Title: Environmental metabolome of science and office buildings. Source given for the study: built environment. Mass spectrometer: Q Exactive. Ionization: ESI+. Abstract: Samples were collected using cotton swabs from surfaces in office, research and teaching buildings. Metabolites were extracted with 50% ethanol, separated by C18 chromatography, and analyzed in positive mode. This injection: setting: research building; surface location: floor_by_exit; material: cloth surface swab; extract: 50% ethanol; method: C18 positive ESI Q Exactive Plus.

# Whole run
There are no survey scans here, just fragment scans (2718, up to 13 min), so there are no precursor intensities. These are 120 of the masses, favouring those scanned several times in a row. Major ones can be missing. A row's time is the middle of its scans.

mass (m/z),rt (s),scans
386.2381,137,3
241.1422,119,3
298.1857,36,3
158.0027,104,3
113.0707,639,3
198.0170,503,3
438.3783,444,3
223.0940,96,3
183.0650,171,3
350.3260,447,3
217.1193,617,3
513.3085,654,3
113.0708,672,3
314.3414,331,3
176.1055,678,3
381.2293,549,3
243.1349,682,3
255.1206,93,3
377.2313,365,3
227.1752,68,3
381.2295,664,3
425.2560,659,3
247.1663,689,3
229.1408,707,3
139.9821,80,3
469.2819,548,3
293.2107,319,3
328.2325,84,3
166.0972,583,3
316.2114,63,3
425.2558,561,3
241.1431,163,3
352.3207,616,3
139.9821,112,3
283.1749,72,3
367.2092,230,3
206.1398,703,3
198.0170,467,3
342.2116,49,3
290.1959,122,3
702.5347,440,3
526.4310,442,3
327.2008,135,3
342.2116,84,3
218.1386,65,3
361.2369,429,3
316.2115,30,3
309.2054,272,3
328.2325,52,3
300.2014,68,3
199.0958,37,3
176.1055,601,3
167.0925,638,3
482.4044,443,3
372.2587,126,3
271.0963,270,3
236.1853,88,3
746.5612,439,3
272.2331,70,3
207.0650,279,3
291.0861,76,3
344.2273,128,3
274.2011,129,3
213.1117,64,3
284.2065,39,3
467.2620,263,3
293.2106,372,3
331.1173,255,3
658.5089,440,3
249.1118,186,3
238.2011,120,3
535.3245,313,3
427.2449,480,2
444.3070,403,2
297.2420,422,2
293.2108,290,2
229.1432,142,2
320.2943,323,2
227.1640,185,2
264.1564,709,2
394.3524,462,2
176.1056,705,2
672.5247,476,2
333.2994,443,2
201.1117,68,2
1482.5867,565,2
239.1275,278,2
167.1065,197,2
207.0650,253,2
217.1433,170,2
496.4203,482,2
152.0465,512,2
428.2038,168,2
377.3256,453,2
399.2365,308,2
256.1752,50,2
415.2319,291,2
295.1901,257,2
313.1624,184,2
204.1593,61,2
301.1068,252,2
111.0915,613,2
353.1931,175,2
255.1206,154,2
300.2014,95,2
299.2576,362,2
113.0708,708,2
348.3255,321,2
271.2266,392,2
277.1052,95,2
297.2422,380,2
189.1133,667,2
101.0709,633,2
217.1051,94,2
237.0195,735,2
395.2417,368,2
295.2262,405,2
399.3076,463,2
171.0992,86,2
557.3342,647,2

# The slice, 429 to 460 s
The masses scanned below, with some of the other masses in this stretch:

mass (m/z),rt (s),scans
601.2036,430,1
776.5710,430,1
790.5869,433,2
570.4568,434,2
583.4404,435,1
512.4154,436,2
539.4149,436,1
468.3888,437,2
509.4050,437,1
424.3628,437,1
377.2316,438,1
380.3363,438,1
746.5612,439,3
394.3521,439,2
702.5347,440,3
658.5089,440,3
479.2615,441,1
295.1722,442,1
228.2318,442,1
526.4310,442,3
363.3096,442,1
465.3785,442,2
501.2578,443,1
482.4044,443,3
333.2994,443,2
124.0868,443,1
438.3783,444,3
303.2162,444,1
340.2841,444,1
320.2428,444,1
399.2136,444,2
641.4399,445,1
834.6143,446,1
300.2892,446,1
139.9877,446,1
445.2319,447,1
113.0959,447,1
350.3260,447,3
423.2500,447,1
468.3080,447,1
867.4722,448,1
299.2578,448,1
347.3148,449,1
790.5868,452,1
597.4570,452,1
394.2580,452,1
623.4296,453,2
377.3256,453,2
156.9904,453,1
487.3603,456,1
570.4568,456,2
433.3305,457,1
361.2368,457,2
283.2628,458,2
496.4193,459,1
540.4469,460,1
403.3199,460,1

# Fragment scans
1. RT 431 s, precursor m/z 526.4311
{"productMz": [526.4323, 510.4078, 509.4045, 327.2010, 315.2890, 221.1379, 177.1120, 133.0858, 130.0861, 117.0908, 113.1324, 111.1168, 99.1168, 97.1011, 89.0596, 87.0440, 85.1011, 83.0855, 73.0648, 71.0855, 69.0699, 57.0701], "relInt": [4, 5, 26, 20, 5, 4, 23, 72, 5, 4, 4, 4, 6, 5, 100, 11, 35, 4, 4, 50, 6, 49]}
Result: [M+NH4]+ of C27H56O8; a weak lead is CCCCCCCCCCCCCOCCOCCOCCOCCOCCOCCOCCO or something close to it. Class: Organooxygen compounds.
Fragment ions: 57.0701 = C4H9+ | 69.0699 = C5H9+ | 71.0855 = C5H11+ | 85.1011 = C6H13+ | 87.0440 = C4H7O2+ | 97.1011 = C7H13+ | 99.1168 = C7H15+ | 111.1168 = C8H15+ | 117.0908 = C6H13O2+ | 327.2010 = C14H31O8+ | 509.4045 = C27H57O8+ (NH3 lost) | 526.4323 = C27H60NO8+ precursor

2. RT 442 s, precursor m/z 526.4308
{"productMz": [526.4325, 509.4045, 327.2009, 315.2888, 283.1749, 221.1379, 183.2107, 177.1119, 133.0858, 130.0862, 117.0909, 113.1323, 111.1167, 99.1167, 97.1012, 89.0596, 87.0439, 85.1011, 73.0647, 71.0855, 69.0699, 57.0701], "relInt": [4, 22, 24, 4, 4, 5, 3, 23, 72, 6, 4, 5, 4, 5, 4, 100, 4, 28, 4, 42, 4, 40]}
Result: [M+NH4]+ of C27H56O8; a weak lead is CCCCCCCCCCCCCOCCOCCOCCOCCOCCOCCOCCO or something close to it. Class: Organooxygen compounds.
Fragment ions: 57.0701 = C4H9+ | 69.0699 = C5H9+ | 71.0855 = C5H11+ | 73.0647 = C4H9O+ | 85.1011 = C6H13+ | 87.0439 = C4H7O2+ | 99.1167 = C7H15+ | 113.1323 = C8H17+ | 117.0909 = C6H13O2+ | 327.2009 = C14H31O8+ | 509.4045 = C27H57O8+ (NH3 lost) | 526.4325 = C27H60NO8+ precursor

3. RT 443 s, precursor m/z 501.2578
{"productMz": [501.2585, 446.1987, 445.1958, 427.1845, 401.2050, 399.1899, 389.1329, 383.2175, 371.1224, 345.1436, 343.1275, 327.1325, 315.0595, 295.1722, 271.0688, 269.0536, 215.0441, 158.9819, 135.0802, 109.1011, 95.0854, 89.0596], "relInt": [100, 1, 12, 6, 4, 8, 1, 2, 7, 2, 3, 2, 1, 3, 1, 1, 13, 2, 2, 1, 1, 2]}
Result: Losses from the precursor: C4H8 to 445.1958. Small ions: 135.0802 C9H11O+, 109.1011 C8H13+, 95.0854 C7H11+, 89.0596 C4H9O2+.

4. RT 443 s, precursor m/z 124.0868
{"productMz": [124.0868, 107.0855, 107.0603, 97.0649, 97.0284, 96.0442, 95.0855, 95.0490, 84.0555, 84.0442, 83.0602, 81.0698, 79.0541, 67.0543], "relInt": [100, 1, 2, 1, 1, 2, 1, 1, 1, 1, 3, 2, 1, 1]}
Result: Ion formula C6H10N3+; adduct and structure open.

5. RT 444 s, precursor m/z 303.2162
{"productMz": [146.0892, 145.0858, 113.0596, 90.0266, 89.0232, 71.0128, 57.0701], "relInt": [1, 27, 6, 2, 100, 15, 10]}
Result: Tentatively dibutyl 2-butoxybutanedioate, CCCCOC(=O)CC(OCCCC)C(=O)OCCCC (C16H30O5, [M+H]+).
Ranked candidates for C16H30O5 [M+H]+: dibutyl 2-butoxybutanedioate, CCCCOC(=O)CC(OCCCC)C(=O)OCCCC (0.60) | bis(2-methylpropyl) 2-(2-methylpropoxy)butanedioate, CC(C)COC(=O)CC(OCC(C)C)C(=O)OCC(C)C (0.09) | something else (0.31)
Fragment ions: 57.0701 = C4H9+ | 71.0128 = C3H3O2+ | 89.0232 = C3H5O3+ | 113.0596 = C6H9O2+ | 145.0858 = C7H13O3+

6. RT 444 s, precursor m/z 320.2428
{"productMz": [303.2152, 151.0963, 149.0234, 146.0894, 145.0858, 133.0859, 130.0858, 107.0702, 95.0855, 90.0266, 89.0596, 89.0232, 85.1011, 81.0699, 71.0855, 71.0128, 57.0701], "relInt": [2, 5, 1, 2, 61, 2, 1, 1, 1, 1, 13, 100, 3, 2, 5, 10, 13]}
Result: Elutes with scan 5, and the two masses fit one molecule, C16H30O5, as [M+H]+ there and [M+NH4]+ here. Tentatively dibutyl 2-butoxybutanedioate, CCCCOC(=O)CC(OCCCC)C(=O)OCCCC (C16H30O5, [M+NH4]+).
Ranked candidates for C16H30O5 [M+NH4]+: dibutyl 2-butoxybutanedioate, CCCCOC(=O)CC(OCCCC)C(=O)OCCCC (0.54) | bis(2-methylpropyl) 2-(2-methylpropoxy)butanedioate, CC(C)COC(=O)CC(OCC(C)C)C(=O)OCC(C)C (0.15) | bis(2-methylpropyl) 2-butoxybutanedioate, CCCCOC(CC(=O)OCC(C)C)C(=O)OCC(C)C (0.04) | something else (0.27)
Fragment ions: 57.0701 = C4H9+ | 71.0128 = C3H3O2+ | 71.0855 = C5H11+ | 89.0232 = C3H5O3+ | 89.0596 = C4H9O2+ | 145.0858 = C7H13O3+ | 151.0963 = C6H15O4+

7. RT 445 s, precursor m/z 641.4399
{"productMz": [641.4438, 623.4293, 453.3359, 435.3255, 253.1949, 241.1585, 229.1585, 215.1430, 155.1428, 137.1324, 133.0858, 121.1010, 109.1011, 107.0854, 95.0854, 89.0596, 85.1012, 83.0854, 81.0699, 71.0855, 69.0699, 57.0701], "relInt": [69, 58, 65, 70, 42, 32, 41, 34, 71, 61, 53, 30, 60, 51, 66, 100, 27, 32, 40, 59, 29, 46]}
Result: Best ion formula, uncertain: C39H61O7+. This ion alone may not settle the call.
Fragment ions: 57.0701 = C4H9+ | 69.0699 = C5H9+ | 71.0855 = C5H11+ | 81.0699 = C6H9+ | 83.0854 = C6H11+ | 85.1012 = C6H13+ | 95.0854 = C7H11+ | 107.0854 = C8H11+ | 109.1011 = C8H13+ | 121.1010 = C9H13+ | 137.1324 = C10H17+ | 155.1428 = C10H19O+ | 215.1430 = C15H19O+ | 229.1585 = C16H21O+ | 241.1585 = C17H21O+ | 253.1949 = C19H25+ | 435.3255 = C30H43O2+ | 453.3359 = C30H45O3+ | 623.4293 = C39H59O6+ (H2O lost) | 641.4438 = C39H61O7+ precursor

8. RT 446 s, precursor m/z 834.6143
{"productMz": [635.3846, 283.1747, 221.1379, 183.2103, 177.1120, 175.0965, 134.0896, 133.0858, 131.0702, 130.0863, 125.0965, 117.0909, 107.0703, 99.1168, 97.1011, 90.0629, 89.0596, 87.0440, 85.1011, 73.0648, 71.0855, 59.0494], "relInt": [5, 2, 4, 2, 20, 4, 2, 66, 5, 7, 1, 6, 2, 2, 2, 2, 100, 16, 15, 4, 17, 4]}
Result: [M+NH4]+ of C41H84O15; a weak lead is CCCCCCCCCCCCCOCCOCCOCCOCCOCCOCCOCCOCCOCCOCCOCCOCCOCCOCCO or something close to it. Class: Organooxygen compounds.
Ranked candidates for C41H84O15 [M+NH4]+: CCCCCCCCCCCCCOCCOCCOCCOCCOCCOCCOCCOCCOCCOCCOCCOCCOCCOCCO (0.37) | CC(C)CCCCCCCCCCOCCOCCOCCOCCOCCOCCOCCOCCOCCOCCOCCOCCOCCOCCO (0.05) | something else (0.58)
Fragment ions: 71.0855 = C5H11+ | 73.0648 = C4H9O+ | 85.1011 = C6H13+ | 87.0440 = C4H7O2+ | 89.0596 = C4H9O2+ | 117.0909 = C6H13O2+ | 131.0702 = C6H11O3+ | 133.0858 = C6H13O3+ | 177.1120 = C8H17O4+ | 635.3846 = C28H59O15+

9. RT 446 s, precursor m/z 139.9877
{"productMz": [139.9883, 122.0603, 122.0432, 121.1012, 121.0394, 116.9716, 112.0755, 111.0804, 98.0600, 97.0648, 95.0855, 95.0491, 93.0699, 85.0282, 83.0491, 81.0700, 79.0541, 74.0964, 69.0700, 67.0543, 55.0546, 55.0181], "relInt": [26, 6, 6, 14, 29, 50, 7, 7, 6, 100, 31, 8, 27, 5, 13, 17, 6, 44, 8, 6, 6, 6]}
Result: Likely inorganic or metal-containing ion. A better scan would help confirm this.

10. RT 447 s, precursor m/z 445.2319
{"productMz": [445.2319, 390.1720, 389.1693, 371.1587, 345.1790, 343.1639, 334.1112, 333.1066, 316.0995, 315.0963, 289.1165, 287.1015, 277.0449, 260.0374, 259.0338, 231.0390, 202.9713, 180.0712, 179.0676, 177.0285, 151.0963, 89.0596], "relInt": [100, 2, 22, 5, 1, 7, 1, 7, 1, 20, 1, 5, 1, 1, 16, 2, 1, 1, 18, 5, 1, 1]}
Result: Tentatively dibutyl 2-dibutoxyphosphorylbutanedioate, CCCCOC(=O)CC(C(=O)OCCCC)P(=O)(OCCCC)OCCCC (C20H39O7P, [M+Na]+). Class: Organic phosphonic acids and derivatives.
Ranked candidates for C20H39O7P [M+Na]+: dibutyl 2-dibutoxyphosphorylbutanedioate, CCCCOC(=O)CC(C(=O)OCCCC)P(=O)(OCCCC)OCCCC (0.54) | CC(C)COC(=O)CC(C(=O)OCC(C)C)P(=O)(OCC(C)C)OCC(C)C (in silico) (0.06) | something else (0.40)
Fragment ions: 177.0285 = C4H11NaO4P+ | 179.0676 = C8H12NaO3+ | 231.0390 = C7H13NaO5P+ | 259.0338 = C8H13NaO6P+ | 277.0449 = C8H15NaO7P+ | 287.1015 = C11H21NaO5P+ | 315.0963 = C12H21NaO6P+ | 333.1066 = C12H23NaO7P+ | 343.1639 = C15H29NaO5P+ | 345.1790 = C15H31NaO5P+ | 371.1587 = C16H29NaO6P+ (C4H10O lost) | 389.1693 = C16H31NaO7P+ (C4H8 lost) | 445.2319 = C20H39NaO7P+ precursor

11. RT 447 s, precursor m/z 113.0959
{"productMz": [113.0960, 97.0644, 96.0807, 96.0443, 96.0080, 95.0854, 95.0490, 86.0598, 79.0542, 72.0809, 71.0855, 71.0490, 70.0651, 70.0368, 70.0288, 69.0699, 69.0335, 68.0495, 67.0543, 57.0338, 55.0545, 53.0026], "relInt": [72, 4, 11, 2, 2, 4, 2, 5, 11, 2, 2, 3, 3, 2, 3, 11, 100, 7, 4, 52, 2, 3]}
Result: Ion formula C7H13O+; adduct and structure open.
Fragment ions: 57.0338 = C3H5O+ (C4H8 lost) | 69.0335 = C4H5O+ (C3H8 lost) | 69.0699 = C5H9+ (C2H4O lost) | 79.0542 = C6H7+ | 113.0960 = C7H13O+ precursor

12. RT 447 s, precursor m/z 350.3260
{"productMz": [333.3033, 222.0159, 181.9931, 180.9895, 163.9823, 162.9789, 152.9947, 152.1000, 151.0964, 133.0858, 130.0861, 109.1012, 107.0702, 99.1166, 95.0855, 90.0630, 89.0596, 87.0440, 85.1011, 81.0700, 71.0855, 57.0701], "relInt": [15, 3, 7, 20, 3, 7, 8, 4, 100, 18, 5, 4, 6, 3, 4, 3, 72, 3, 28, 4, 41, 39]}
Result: [M+NH4]+ of C19H40O4; a weak lead is 2-[2-(2-tridecoxyethoxy)ethoxy]ethanol, CCCCCCCCCCCCCOCCOCCOCCO or something close to it. Class: Organooxygen compounds.
Fragment ions: 57.0701 = C4H9+ | 71.0855 = C5H11+ | 81.0700 = C6H9+ | 85.1011 = C6H13+ | 95.0855 = C7H11+ | 107.0702 = C4H11O3+ | 151.0964 = C6H15O4+

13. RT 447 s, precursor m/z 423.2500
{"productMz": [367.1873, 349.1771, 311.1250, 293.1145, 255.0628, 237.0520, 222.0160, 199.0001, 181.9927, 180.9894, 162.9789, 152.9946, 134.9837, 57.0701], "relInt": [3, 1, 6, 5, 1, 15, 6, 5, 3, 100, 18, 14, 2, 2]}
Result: Comes out with scan 10, and together they fit one molecule, C20H39O7P, as [M+Na]+ there and [M+H]+ here. [M+H]+ of C20H39O7P, probably dibutyl 2-dibutoxyphosphorylbutanedioate, CCCCOC(=O)CC(C(=O)OCCCC)P(=O)(OCCCC)OCCCC.
Ranked candidates for C20H39O7P [M+H]+: dibutyl 2-dibutoxyphosphorylbutanedioate, CCCCOC(=O)CC(C(=O)OCCCC)P(=O)(OCCCC)OCCCC (0.75) | something else (0.25)
Fragment ions: 152.9946 = C3H6O5P+ | 162.9789 = C4H4O5P+ | 180.9894 = C4H6O6P+ | 199.0001 = C4H8O7P+ | 237.0520 = C8H14O6P+ | 293.1145 = C12H22O6P+ | 311.1250 = C12H24O7P+

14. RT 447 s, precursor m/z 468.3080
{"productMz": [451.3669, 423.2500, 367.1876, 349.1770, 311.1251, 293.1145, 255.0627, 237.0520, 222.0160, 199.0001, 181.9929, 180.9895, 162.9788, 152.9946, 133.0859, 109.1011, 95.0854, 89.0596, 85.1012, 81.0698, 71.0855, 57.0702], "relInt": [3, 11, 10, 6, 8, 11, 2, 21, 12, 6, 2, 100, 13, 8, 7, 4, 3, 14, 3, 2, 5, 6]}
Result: C22H47NO7P+; most likely C22H43O7P as [M+NH4]+. No structure assigned.
Fragment ions: 57.0702 = C4H9+ | 71.0855 = C5H11+ | 89.0596 = C4H9O2+ | 133.0859 = C6H13O3+ | 152.9946 = C3H6O5P+ | 162.9788 = C4H4O5P+ | 180.9895 = C4H6O6P+ | 199.0001 = C4H8O7P+ | 237.0520 = C8H14O6P+ | 311.1251 = C12H24O7P+ | 367.1876 = C16H32O7P+ | 423.2500 = C20H40O7P+ (C2H7N lost)

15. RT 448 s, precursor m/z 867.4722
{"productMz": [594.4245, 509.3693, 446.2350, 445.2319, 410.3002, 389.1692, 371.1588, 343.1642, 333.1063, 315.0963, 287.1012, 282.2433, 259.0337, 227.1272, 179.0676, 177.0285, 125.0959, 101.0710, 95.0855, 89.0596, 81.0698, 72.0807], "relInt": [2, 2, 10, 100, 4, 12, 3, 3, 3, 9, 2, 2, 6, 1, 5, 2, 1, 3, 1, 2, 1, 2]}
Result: Appears at about the same time as scan 13, and together they fit one molecule, C20H39O7P, as [M+H]+ there and [2M+Na]+ here. The ion is then C40H78NaO14P2+.
Fragment ions: 179.0676 = C8H12NaO3+ | 259.0337 = C8H13NaO6P+ | 315.0963 = C12H21NaO6P+ | 389.1692 = C16H31NaO7P+ | 445.2319 = C20H39NaO7P+

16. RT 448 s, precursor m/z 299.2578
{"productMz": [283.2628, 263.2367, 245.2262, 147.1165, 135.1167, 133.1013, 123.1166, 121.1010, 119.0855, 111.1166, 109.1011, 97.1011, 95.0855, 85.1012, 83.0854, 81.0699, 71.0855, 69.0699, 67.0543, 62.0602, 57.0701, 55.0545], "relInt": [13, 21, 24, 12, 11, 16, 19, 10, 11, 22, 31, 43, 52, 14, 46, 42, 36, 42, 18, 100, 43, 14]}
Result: Ion formula C18H35O3+; adduct and structure open. Class: Fatty Acyls.
Fragment ions: 55.0545 = C4H7+ | 57.0701 = C4H9+ | 67.0543 = C5H7+ | 69.0699 = C5H9+ | 71.0855 = C5H11+ | 81.0699 = C6H9+ | 83.0854 = C6H11+ | 85.1012 = C6H13+ | 95.0855 = C7H11+ | 97.1011 = C7H13+ | 109.1011 = C8H13+ | 111.1166 = C8H15+ | 119.0855 = C9H11+ | 121.1010 = C9H13+ | 123.1166 = C9H15+ | 133.1013 = C10H13+ | 135.1167 = C10H15+ | 147.1165 = C11H15+ | 245.2262 = C18H29+ (3 H2O lost) | 263.2367 = C18H31O+ (2 H2O lost)

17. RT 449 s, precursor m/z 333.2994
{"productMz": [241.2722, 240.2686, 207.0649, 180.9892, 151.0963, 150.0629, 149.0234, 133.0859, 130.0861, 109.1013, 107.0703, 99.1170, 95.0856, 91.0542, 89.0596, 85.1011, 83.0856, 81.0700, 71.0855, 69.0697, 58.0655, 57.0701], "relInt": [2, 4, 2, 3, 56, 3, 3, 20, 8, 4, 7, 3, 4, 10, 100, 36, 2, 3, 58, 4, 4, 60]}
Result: Appears at about the same time as scan 12, and the two masses fit one molecule, C19H40O4, as [M+NH4]+ there and [M+H]+ here. [M+H]+ of C19H40O4; a weak lead is 2-[2-(2-tridecoxyethoxy)ethoxy]ethanol, CCCCCCCCCCCCCOCCOCCOCCO or something close to it. Class: Organooxygen compounds.
Fragment ions: 57.0701 = C4H9+ | 71.0855 = C5H11+ | 85.1011 = C6H13+ | 91.0542 = C7H7+ | 95.0856 = C7H11+ | 107.0703 = C4H11O3+ | 151.0963 = C6H15O4+

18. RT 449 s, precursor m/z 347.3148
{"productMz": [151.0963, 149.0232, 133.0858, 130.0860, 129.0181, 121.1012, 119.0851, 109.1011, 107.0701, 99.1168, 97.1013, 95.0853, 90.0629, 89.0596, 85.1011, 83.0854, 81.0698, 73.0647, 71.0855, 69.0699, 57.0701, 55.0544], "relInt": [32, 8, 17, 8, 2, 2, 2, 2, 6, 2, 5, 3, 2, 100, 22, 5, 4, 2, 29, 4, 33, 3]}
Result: Likely 2-[2-(2-tetradecoxyethoxy)ethoxy]ethanol, CCCCCCCCCCCCCCOCCOCCOCCO or a close isomer (C20H42O4, [M+H]+). Class: Organooxygen compounds.
Fragment ions: 57.0701 = C4H9+ | 71.0855 = C5H11+ | 83.0854 = C6H11+ | 85.1011 = C6H13+ | 97.1013 = C7H13+ | 107.0701 = C4H11O3+ | 151.0963 = C6H15O4+

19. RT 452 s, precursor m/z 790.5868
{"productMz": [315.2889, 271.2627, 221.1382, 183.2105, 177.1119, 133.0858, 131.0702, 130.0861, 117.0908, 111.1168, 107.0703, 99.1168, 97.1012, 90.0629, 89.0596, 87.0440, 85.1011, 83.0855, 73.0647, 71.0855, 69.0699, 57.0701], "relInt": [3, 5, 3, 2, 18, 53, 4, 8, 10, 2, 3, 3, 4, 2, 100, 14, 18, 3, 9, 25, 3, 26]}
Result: C39H84NO14+; most likely C39H80O14 as [M+NH4]+. No structure assigned. Class: Organooxygen compounds.
Ranked candidates for C39H80O14 [M+NH4]+: CCCCCCCCCCCCCOCCOCCOCCOCCOCCOCCOCCOCCOCCOCCOCCOCCOCCO (0.26) | CC(C)CCCCCCCCCCOCCOCCOCCOCCOCCOCCOCCOCCOCCOCCOCCOCCOCCO (0.05) | something else (0.69)
Fragment ions: 57.0701 = C4H9+ | 71.0855 = C5H11+ | 73.0647 = C4H9O+ | 85.1011 = C6H13+ | 87.0440 = C4H7O2+ | 89.0596 = C4H9O2+ | 97.1012 = C7H13+ | 117.0908 = C6H13O2+ | 133.0858 = C6H13O3+ | 177.1119 = C8H17O4+ | 271.2627 = C17H35O2+

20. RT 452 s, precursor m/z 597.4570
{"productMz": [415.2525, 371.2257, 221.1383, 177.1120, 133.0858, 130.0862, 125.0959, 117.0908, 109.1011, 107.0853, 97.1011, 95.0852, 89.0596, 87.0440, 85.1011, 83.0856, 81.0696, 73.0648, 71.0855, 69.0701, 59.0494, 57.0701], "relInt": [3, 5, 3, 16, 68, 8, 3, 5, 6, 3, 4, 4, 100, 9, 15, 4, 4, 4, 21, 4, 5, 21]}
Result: C31H65O10+; most likely C31H64O10 as [M+H]+. No structure assigned. Class: Organooxygen compounds.
Ranked candidates for C31H64O10 [M+H]+: CCCCCCCCCCCCCOCCOCCOCCOCCOCCOCCOCCOCCOCCO (0.29) | CC(C)CCCCCCCCCCOCCOCCOCCOCCOCCOCCOCCOCCOCCO (0.05) | something else (0.66)
Fragment ions: 57.0701 = C4H9+ | 59.0494 = C3H7O+ | 69.0701 = C5H9+ | 71.0855 = C5H11+ | 73.0648 = C4H9O+ | 81.0696 = C6H9+ | 85.1011 = C6H13+ | 87.0440 = C4H7O2+ | 89.0596 = C4H9O2+ | 95.0852 = C7H11+ | 97.1011 = C7H13+ | 109.1011 = C8H13+ | 117.0908 = C6H13O2+ | 133.0858 = C6H13O3+ | 177.1120 = C8H17O4+

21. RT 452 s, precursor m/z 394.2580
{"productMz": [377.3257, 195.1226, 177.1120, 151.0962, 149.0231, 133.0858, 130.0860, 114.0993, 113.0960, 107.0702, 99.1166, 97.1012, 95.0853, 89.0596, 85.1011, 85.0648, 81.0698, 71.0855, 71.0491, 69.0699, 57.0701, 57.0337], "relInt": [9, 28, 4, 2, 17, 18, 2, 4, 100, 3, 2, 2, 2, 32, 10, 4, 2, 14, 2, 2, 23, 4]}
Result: C22H36NO5+; most likely C22H32O5 as [M+NH4]+. No structure assigned.
Fragment ions: 57.0337 = C3H5O+ | 57.0701 = C4H9+ | 71.0855 = C5H11+ | 85.1011 = C6H13+ | 113.0960 = C7H13O+ | 149.0231 = C8H5O3+ | 195.1226 = C8H19O5+

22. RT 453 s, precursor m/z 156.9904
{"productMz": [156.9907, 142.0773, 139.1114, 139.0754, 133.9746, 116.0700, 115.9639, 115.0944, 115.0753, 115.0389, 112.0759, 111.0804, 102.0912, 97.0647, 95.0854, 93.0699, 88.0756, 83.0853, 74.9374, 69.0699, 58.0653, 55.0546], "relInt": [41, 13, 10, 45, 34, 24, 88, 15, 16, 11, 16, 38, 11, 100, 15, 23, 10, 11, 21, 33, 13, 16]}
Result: Likely inorganic or metal-containing ion. A better scan would help confirm this.

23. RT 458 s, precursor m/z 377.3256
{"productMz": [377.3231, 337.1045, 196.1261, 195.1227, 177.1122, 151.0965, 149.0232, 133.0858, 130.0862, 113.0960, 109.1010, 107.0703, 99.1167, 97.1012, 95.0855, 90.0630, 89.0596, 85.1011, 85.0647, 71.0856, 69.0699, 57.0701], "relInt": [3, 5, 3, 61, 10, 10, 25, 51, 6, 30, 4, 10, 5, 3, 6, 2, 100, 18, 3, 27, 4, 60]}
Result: [M+H]+ of C21H44O5; a weak lead is 2-[2-[2-(2-tridecoxyethoxy)ethoxy]ethoxy]ethanol, CCCCCCCCCCCCCOCCOCCOCCOCCO or something close to it. Class: Organooxygen compounds.
Fragment ions: 57.0701 = C4H9+ | 69.0699 = C5H9+ | 71.0856 = C5H11+ | 85.1011 = C6H13+ | 95.0855 = C7H11+ | 99.1167 = C7H15+ | 107.0703 = C4H11O3+ | 113.0960 = C7H13O+ | 151.0965 = C6H15O4+ | 195.1227 = C8H19O5+ | 377.3231 = C21H45O5+ precursor

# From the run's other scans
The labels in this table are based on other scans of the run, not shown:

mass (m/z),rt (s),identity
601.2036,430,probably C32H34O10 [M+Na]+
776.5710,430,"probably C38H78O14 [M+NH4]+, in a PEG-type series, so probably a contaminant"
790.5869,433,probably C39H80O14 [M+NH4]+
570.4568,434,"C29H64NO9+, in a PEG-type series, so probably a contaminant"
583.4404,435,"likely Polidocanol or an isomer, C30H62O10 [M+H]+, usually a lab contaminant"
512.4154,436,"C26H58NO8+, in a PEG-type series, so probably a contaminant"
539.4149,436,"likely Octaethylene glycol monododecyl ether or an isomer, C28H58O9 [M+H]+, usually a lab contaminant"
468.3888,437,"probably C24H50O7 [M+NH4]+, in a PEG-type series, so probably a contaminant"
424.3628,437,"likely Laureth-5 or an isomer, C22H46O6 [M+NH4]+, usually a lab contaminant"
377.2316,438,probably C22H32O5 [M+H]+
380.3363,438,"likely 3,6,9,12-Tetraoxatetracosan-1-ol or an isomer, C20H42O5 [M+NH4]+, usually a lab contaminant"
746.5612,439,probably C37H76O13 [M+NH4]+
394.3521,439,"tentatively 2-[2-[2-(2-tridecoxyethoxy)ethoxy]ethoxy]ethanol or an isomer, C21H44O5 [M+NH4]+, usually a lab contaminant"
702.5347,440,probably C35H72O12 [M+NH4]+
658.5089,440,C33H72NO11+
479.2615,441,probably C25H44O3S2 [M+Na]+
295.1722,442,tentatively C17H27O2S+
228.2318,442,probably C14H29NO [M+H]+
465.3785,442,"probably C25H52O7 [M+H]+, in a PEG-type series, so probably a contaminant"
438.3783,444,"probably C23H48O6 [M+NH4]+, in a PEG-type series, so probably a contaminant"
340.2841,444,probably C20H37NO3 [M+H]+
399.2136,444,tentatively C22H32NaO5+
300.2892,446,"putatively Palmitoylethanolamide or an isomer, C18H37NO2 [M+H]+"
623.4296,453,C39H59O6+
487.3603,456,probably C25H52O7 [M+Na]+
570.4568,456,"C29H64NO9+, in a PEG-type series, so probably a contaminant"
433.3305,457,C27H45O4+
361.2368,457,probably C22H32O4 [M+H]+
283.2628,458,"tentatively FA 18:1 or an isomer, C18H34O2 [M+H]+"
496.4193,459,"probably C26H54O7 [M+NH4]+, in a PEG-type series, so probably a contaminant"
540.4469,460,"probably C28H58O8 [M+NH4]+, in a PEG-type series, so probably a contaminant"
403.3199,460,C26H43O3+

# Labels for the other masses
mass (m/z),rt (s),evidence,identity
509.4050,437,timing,"probably [M+H]+ of the molecule that gives 526.4310 (tentatively CCCCCCCCCCCCCOCCOCCOCCOCCOCCOCCOCCO or an isomer), usually a lab contaminant"
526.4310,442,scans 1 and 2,"tentatively CCCCCCCCCCCCCOCCOCCOCCOCCOCCOCCOCCO or an isomer, C27H56O8 [M+NH4]+, usually a lab contaminant"
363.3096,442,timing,"probably [M+H]+ of the molecule that gives 380.3363 (likely 3,6,9,12-Tetraoxatetracosan-1-ol or an isomer), usually a lab contaminant"
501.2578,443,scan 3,not assigned
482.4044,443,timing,"probably [M+NH4]+ of the molecule that gives 465.3785 (C25H52O7), in a PEG-type series, so probably a contaminant"
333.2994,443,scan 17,"tentatively 2-[2-(2-tridecoxyethoxy)ethoxy]ethanol or an isomer, C19H40O4 [M+H]+, usually a lab contaminant"
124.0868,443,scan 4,probably C6H10N3+
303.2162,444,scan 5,"tentatively dibutyl 2-butoxybutanedioate, C16H30O5 [M+H]+, usually a lab contaminant"
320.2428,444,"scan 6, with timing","probably [M+NH4]+ of the molecule that gives 303.2162 (tentatively dibutyl 2-butoxybutanedioate), usually a lab contaminant"
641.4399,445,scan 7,tentatively C39H61O7+
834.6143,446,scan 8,"tentatively CCCCCCCCCCCCCOCCOCCOCCOCCOCCOCCOCCOCCOCCOCCOCCOCCOCCOCCO or an isomer, C41H84O15 [M+NH4]+, usually a lab contaminant"
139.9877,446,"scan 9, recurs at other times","probably an inorganic or metal-containing ion (perhaps background, or a peak's tail)"
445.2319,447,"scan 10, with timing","probably [M+Na]+ of the molecule that gives 423.2500 (likely dibutyl 2-dibutoxyphosphorylbutanedioate), usually a lab contaminant"
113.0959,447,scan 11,C7H13O+
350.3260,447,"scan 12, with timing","probably [M+NH4]+ of the molecule that gives 333.2994 (tentatively 2-[2-(2-tridecoxyethoxy)ethoxy]ethanol or an isomer), usually a lab contaminant"
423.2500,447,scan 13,"likely dibutyl 2-dibutoxyphosphorylbutanedioate, C20H39O7P [M+H]+, usually a lab contaminant"
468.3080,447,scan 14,probably C22H43O7P [M+NH4]+
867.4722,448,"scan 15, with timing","probably [2M+Na]+ of the molecule that gives 423.2500 (likely dibutyl 2-dibutoxyphosphorylbutanedioate), usually a lab contaminant"
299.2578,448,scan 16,C18H35O3+
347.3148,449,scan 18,"likely 2-[2-(2-tetradecoxyethoxy)ethoxy]ethanol or an isomer, C20H42O4 [M+H]+, usually a lab contaminant"
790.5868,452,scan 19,probably C39H80O14 [M+NH4]+
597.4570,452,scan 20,"probably C31H64O10 [M+H]+, in a PEG-type series, so probably a contaminant"
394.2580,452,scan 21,probably C22H32O5 [M+NH4]+
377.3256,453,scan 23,"tentatively 2-[2-[2-(2-tridecoxyethoxy)ethoxy]ethoxy]ethanol or an isomer, C21H44O5 [M+H]+, usually a lab contaminant"
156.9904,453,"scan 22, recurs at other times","probably an inorganic or metal-containing ion (perhaps background, or a peak's tail)"

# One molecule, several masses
- At 438 s, 2 masses probably come from one molecule, likely 3,6,9,12-Tetraoxatetracosan-1-ol or an isomer (C20H42O5), usually a lab contaminant: 380.3363 [M+NH4]+ and 363.3096 [M+H]+.
- At 442 s, 2 masses probably come from one molecule, tentatively CCCCCCCCCCCCCOCCOCCOCCOCCOCCOCCOCCO or an isomer (C27H56O8), usually a lab contaminant: 526.4310 [M+NH4]+ and 509.4050 [M+H]+.
- At 442 s, 2 masses probably come from one molecule, C25H52O7, in a PEG-type series, so probably a contaminant: 465.3785 [M+H]+ and 482.4044 [M+NH4]+.
- At 443 s, 2 masses probably come from one molecule, tentatively 2-[2-(2-tridecoxyethoxy)ethoxy]ethanol or an isomer (C19H40O4), usually a lab contaminant: 333.2994 [M+H]+ and 350.3260 [M+NH4]+.
- At 444 s, 2 masses probably come from one molecule, tentatively dibutyl 2-butoxybutanedioate (C16H30O5), usually a lab contaminant: 303.2162 [M+H]+ and 320.2428 [M+NH4]+.
- At 447 s, 3 masses probably come from one molecule, likely dibutyl 2-dibutoxyphosphorylbutanedioate (C20H39O7P), usually a lab contaminant: 423.2500 [M+H]+, 445.2319 [M+Na]+ and 867.4722 [2M+Na]+.